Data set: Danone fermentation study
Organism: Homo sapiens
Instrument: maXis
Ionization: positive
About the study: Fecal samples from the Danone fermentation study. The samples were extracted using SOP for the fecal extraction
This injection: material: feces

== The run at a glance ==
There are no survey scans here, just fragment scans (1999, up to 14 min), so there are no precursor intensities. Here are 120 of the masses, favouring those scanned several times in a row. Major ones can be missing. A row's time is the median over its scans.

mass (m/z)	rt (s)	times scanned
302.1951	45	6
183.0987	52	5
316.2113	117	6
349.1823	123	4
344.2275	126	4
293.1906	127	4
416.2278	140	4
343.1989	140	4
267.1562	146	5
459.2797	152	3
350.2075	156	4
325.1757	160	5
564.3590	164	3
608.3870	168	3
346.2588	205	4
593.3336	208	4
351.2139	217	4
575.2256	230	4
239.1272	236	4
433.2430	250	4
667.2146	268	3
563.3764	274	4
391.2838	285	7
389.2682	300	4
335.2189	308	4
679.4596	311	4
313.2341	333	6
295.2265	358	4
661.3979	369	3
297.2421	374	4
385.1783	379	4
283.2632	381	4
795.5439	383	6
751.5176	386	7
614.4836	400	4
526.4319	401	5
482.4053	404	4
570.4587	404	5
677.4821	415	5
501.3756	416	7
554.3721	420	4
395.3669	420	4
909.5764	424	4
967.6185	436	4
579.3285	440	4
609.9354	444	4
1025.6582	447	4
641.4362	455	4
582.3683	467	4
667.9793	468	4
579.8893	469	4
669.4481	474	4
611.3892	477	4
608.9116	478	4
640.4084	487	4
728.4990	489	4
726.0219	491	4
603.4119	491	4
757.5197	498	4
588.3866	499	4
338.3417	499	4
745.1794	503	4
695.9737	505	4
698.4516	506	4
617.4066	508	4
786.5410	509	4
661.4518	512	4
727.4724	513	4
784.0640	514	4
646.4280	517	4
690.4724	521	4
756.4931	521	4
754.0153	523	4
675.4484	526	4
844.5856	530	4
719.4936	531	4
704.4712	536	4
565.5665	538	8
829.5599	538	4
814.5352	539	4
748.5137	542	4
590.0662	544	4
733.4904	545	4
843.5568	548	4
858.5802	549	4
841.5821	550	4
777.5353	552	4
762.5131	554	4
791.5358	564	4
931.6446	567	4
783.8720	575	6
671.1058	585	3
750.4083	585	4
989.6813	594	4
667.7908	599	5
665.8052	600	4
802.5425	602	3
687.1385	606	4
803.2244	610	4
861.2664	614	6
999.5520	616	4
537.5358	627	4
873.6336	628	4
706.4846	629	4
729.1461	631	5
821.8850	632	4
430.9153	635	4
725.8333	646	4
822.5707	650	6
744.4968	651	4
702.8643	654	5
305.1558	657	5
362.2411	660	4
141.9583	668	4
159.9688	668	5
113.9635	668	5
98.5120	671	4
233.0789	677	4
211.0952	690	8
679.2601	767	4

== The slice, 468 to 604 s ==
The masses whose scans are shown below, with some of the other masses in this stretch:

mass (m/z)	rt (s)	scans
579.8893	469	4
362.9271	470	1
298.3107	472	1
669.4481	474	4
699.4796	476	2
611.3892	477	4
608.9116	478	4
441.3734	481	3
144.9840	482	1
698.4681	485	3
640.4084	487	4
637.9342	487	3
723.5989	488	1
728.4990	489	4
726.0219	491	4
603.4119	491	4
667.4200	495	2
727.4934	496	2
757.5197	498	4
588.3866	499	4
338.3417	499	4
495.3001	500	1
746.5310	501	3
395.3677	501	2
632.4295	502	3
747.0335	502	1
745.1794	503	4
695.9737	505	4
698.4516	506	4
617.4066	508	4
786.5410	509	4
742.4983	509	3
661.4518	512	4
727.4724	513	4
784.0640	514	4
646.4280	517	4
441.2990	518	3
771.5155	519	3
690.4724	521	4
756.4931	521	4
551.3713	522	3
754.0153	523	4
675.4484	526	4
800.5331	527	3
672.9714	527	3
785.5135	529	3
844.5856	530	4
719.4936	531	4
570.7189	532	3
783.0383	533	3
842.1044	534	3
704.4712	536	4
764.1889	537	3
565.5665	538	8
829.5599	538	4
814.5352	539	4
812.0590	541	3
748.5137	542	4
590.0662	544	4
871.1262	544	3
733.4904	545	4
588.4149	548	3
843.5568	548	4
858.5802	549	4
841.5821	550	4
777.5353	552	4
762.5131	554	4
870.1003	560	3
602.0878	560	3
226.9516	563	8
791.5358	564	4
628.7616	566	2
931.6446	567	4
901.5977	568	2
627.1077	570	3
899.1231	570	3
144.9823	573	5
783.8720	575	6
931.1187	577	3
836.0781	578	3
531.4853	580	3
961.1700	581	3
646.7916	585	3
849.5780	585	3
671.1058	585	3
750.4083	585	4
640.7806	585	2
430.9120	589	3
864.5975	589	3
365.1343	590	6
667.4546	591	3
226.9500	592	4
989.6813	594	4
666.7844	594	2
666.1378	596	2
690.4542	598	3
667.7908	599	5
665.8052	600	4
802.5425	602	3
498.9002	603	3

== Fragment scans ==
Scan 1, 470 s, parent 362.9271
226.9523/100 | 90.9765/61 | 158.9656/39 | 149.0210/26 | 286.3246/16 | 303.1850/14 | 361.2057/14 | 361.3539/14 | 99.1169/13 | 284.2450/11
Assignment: Likely salt cluster ion.

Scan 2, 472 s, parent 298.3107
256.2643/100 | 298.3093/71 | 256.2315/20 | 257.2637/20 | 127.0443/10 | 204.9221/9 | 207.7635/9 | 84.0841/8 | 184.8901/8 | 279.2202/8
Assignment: Ion C19H40NO+, likely [M+H]+ of C19H39NO; structure open.
Possible structures for C19H39NO [M+H]+ (probability): Hexadecanoic acid propylamide, CCCCCCCCCCCCCCCC(=O)NCCC 8% | Palmitoylisopropylamide, CCCCCCCCCCCCCCCC(=O)NC(C)C 5% | other 87%

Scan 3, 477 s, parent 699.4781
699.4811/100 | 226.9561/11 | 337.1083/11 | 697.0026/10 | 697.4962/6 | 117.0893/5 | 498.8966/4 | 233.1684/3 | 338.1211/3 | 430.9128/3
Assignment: Best ion formula, uncertain: C40H68NaO8+. Another ion of the same compound would help confirm this.

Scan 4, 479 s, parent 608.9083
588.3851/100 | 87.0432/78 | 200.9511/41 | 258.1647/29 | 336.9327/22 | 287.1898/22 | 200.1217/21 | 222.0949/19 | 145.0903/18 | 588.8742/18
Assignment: Fragments with one fitting formula: 87.0432 C4H7O2+.

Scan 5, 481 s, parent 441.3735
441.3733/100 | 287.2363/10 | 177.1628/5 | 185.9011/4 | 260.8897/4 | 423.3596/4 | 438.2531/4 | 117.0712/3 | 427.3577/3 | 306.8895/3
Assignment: Fragments: 287.2363 C20H31O+, 177.1628 C13H21+. The ion is C30H49O2+.

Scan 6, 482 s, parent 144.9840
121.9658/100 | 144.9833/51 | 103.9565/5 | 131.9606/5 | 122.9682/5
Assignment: Probably not a sample metabolite as such: chromium adduct ion, CrC2H7NO3+.

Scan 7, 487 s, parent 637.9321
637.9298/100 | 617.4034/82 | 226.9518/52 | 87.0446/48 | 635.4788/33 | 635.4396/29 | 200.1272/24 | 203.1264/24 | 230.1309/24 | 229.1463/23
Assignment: Fragments with one fitting formula: 87.0446 C4H7O2+.

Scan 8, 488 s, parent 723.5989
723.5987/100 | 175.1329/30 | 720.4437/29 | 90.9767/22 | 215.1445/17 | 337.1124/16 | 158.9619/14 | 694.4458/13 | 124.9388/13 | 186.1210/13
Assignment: Best ion formula, uncertain: C44H80N2NaO4+. Another ion of the same compound would help confirm this. Much of the strong signal is not assigned to this ion.

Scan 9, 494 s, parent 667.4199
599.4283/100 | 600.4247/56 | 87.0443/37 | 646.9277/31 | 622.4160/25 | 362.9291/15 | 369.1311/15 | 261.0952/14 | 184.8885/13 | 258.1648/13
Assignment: Best ion formula, uncertain: C38H60NaO8+. This scan alone may not settle the call.

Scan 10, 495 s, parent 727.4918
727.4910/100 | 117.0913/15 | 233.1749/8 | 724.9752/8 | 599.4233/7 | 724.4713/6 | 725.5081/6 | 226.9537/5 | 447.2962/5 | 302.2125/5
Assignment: Fragments with one fitting formula: 117.0913 C6H13O2+.

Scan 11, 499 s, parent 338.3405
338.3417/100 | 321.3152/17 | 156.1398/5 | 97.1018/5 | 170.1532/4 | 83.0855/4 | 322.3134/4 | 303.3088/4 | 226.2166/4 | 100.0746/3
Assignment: Peaks explained: 321.3152 C22H41O+, 170.1532 C10H20NO+, 97.1018 C7H13+. Probably FA 22:1 amide, C22H43NO, as [M+H]+.

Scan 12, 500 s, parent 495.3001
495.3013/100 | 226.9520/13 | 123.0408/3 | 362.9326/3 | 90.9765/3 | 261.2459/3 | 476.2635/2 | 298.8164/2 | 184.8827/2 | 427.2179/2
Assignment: The ion is C29H45NaO3P+. Another ion of the same compound would help confirm this.

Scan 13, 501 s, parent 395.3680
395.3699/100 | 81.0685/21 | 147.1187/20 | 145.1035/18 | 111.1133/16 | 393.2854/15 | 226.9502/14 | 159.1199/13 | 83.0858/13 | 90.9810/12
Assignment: Fragments with one fitting formula: 83.0858 C6H11+.

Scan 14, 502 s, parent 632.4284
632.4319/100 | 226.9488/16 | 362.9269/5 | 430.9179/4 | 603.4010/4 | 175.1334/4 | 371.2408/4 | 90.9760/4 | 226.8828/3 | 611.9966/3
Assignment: Best ion formula, uncertain: C33H63NO8P+. This scan alone may not settle the call.

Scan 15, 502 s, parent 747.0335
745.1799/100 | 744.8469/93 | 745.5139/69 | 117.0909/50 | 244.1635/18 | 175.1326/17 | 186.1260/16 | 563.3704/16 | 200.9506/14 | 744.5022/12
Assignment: Fragments with one fitting formula: 117.0909 C6H13O2+.

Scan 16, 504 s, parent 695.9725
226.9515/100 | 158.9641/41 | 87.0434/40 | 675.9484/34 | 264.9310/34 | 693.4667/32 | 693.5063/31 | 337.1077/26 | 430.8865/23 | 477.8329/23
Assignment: Likely inorganic or metal-containing ion.

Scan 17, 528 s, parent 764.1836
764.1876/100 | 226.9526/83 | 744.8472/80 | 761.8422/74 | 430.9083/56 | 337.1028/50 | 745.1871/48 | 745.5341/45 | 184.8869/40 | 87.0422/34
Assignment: No annotation.

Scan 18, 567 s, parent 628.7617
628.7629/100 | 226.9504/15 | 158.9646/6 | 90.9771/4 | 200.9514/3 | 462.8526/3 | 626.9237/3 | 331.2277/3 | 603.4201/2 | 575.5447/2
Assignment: Likely inorganic or metal-containing ion. This scan alone may not settle the call.

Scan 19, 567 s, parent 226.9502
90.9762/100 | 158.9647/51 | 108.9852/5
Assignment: Likely salt cluster ion. This scan alone may not settle the call.

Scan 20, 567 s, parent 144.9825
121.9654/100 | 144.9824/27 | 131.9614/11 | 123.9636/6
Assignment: Likely inorganic or metal-containing ion.

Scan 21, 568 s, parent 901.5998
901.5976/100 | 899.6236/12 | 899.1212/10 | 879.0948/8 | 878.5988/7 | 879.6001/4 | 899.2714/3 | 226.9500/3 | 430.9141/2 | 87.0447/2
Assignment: Fragments with one fitting formula: 87.0447 C4H7O2+.

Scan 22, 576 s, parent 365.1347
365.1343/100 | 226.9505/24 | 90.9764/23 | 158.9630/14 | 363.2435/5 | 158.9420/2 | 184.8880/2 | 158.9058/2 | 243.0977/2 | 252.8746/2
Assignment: Best ion formula, uncertain: C20H22NaO5+. This scan alone may not settle the call.

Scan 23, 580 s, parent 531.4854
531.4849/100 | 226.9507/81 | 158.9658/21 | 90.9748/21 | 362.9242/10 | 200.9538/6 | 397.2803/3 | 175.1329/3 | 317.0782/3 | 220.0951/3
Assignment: The ion is C32H64N2NaO2+. Another ion of the same compound would help confirm this. Much of the strong signal is not assigned to this ion.

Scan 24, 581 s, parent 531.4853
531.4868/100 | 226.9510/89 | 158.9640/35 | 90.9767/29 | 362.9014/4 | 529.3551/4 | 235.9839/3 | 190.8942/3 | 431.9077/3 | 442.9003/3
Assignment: The ion is C32H64N2NaO2+. Another ion of the same compound would help confirm this. Much of the strong signal is not assigned to this ion.

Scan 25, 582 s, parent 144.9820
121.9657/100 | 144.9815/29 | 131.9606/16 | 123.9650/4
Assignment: Likely inorganic or metal-containing ion.

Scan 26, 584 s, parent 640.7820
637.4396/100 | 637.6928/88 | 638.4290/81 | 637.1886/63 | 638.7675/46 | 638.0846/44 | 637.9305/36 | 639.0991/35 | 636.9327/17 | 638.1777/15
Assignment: No confident match or formula.

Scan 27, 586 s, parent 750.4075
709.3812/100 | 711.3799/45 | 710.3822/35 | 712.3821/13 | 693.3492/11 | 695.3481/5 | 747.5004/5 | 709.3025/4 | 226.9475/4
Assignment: Candidate ion formulas, none certain: C39H60NO13+, score 0.17.

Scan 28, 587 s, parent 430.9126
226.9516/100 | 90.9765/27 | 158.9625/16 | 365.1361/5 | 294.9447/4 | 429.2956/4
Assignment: Likely salt cluster ion.

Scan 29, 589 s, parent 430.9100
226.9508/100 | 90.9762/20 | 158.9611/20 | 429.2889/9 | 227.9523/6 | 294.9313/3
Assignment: Likely salt cluster ion.

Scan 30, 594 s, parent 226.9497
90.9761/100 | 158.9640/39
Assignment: Likely salt cluster ion.

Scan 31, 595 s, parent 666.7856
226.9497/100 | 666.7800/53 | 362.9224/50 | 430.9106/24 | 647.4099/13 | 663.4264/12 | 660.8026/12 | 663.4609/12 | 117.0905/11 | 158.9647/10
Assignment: Likely inorganic or metal-containing ion. This scan alone may not settle the call.

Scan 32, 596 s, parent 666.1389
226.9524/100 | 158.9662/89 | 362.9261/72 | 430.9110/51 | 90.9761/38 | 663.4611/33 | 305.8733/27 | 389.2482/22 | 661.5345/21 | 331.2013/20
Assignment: Likely inorganic or metal-containing ion.

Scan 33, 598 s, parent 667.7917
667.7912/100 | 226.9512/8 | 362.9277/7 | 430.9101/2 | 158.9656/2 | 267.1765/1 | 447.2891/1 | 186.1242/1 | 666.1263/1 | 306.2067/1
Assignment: Likely inorganic or metal-containing ion. This scan alone may not settle the call.

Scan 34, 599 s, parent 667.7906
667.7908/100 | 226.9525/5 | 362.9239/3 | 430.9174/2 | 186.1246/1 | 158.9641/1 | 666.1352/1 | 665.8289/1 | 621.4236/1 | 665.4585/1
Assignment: Likely inorganic or metal-containing ion. This scan alone may not settle the call.

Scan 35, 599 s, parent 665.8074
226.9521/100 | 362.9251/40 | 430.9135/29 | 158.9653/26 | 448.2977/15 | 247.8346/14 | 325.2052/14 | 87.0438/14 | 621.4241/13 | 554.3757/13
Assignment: Likely inorganic or metal-containing ion. This scan alone may not settle the call.

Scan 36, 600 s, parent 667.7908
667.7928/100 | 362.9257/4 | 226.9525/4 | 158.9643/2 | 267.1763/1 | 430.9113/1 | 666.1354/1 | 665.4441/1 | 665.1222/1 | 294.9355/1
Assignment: Likely inorganic or metal-containing ion. This scan alone may not settle the call.

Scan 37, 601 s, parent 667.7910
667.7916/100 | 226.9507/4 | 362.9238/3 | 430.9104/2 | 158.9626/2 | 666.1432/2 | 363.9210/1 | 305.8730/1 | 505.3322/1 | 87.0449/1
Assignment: Likely inorganic or metal-containing ion. This scan alone may not settle the call.

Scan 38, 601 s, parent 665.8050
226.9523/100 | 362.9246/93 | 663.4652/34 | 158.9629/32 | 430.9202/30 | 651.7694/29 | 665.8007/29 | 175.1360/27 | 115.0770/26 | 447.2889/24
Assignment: Likely inorganic or metal-containing ion. This scan alone may not settle the call.

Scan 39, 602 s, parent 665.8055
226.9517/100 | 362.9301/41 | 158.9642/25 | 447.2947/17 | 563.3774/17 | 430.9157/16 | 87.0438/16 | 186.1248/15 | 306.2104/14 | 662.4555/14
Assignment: Likely inorganic or metal-containing ion. This scan alone may not settle the call.

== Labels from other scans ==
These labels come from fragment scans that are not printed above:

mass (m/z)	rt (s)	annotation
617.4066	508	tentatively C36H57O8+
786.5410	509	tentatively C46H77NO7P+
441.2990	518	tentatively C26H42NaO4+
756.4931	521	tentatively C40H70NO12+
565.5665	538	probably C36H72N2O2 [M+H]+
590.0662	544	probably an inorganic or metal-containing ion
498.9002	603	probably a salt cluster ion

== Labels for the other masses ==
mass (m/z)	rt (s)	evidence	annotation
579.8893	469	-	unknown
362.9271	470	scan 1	probably a salt cluster ion
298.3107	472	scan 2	probably C19H39NO [M+H]+
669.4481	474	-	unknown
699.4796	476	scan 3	tentatively C40H68NaO8+
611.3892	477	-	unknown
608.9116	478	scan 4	unknown
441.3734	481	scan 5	probably C30H49O2+
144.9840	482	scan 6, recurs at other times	probably a chromium adduct ion (perhaps background, or a peak's tail)
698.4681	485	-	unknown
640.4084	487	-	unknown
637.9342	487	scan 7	unknown
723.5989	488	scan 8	tentatively C44H80N2NaO4+ (the spectrum may be mixed)
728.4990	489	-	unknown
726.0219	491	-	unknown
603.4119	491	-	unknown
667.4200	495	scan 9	tentatively C38H60NaO8+
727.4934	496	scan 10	unknown
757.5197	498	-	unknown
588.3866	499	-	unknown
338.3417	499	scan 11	likely FA 22:1 amide, C22H43NO [M+H]+, usually a lab contaminant
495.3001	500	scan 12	probably C29H45NaO3P+
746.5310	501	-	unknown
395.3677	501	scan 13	unknown
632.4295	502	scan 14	tentatively C33H63NO8P+
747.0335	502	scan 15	unknown
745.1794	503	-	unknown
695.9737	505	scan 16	probably an inorganic or metal-containing ion
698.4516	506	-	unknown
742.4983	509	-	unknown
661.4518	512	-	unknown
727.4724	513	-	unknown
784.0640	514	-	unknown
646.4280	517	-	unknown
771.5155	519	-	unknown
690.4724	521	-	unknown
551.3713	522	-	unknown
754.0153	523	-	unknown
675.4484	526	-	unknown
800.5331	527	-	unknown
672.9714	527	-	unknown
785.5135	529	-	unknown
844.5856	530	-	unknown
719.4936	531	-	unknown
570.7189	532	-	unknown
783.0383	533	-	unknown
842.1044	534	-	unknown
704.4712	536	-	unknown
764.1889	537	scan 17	unknown
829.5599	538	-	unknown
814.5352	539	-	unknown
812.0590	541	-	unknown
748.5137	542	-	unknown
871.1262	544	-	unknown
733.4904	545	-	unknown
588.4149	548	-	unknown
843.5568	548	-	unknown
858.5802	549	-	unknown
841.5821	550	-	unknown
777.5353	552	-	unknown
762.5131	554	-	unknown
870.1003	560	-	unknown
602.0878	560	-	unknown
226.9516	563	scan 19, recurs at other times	probably a salt cluster ion (perhaps background, or a peak's tail)
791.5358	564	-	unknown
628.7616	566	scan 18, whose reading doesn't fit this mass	unknown
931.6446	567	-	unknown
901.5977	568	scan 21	unknown
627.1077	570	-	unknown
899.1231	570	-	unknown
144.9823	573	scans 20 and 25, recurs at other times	probably an inorganic or metal-containing ion (perhaps background, or a peak's tail)
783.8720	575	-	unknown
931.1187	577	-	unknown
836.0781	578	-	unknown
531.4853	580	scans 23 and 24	probably C32H64N2NaO2+ (the spectrum may be mixed)
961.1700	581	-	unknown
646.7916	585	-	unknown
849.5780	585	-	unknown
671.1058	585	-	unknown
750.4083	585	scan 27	unknown
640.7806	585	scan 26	unknown
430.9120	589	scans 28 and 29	probably a salt cluster ion
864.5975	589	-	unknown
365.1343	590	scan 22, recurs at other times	tentatively C20H22NaO5+ (perhaps background, or a peak's tail)
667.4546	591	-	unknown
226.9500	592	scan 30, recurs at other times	probably a salt cluster ion (perhaps background, or a peak's tail)
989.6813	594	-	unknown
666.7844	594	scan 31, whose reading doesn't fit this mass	unknown
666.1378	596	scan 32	probably an inorganic or metal-containing ion
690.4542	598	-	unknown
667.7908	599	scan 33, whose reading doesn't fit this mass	unknown
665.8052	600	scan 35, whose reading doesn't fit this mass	unknown
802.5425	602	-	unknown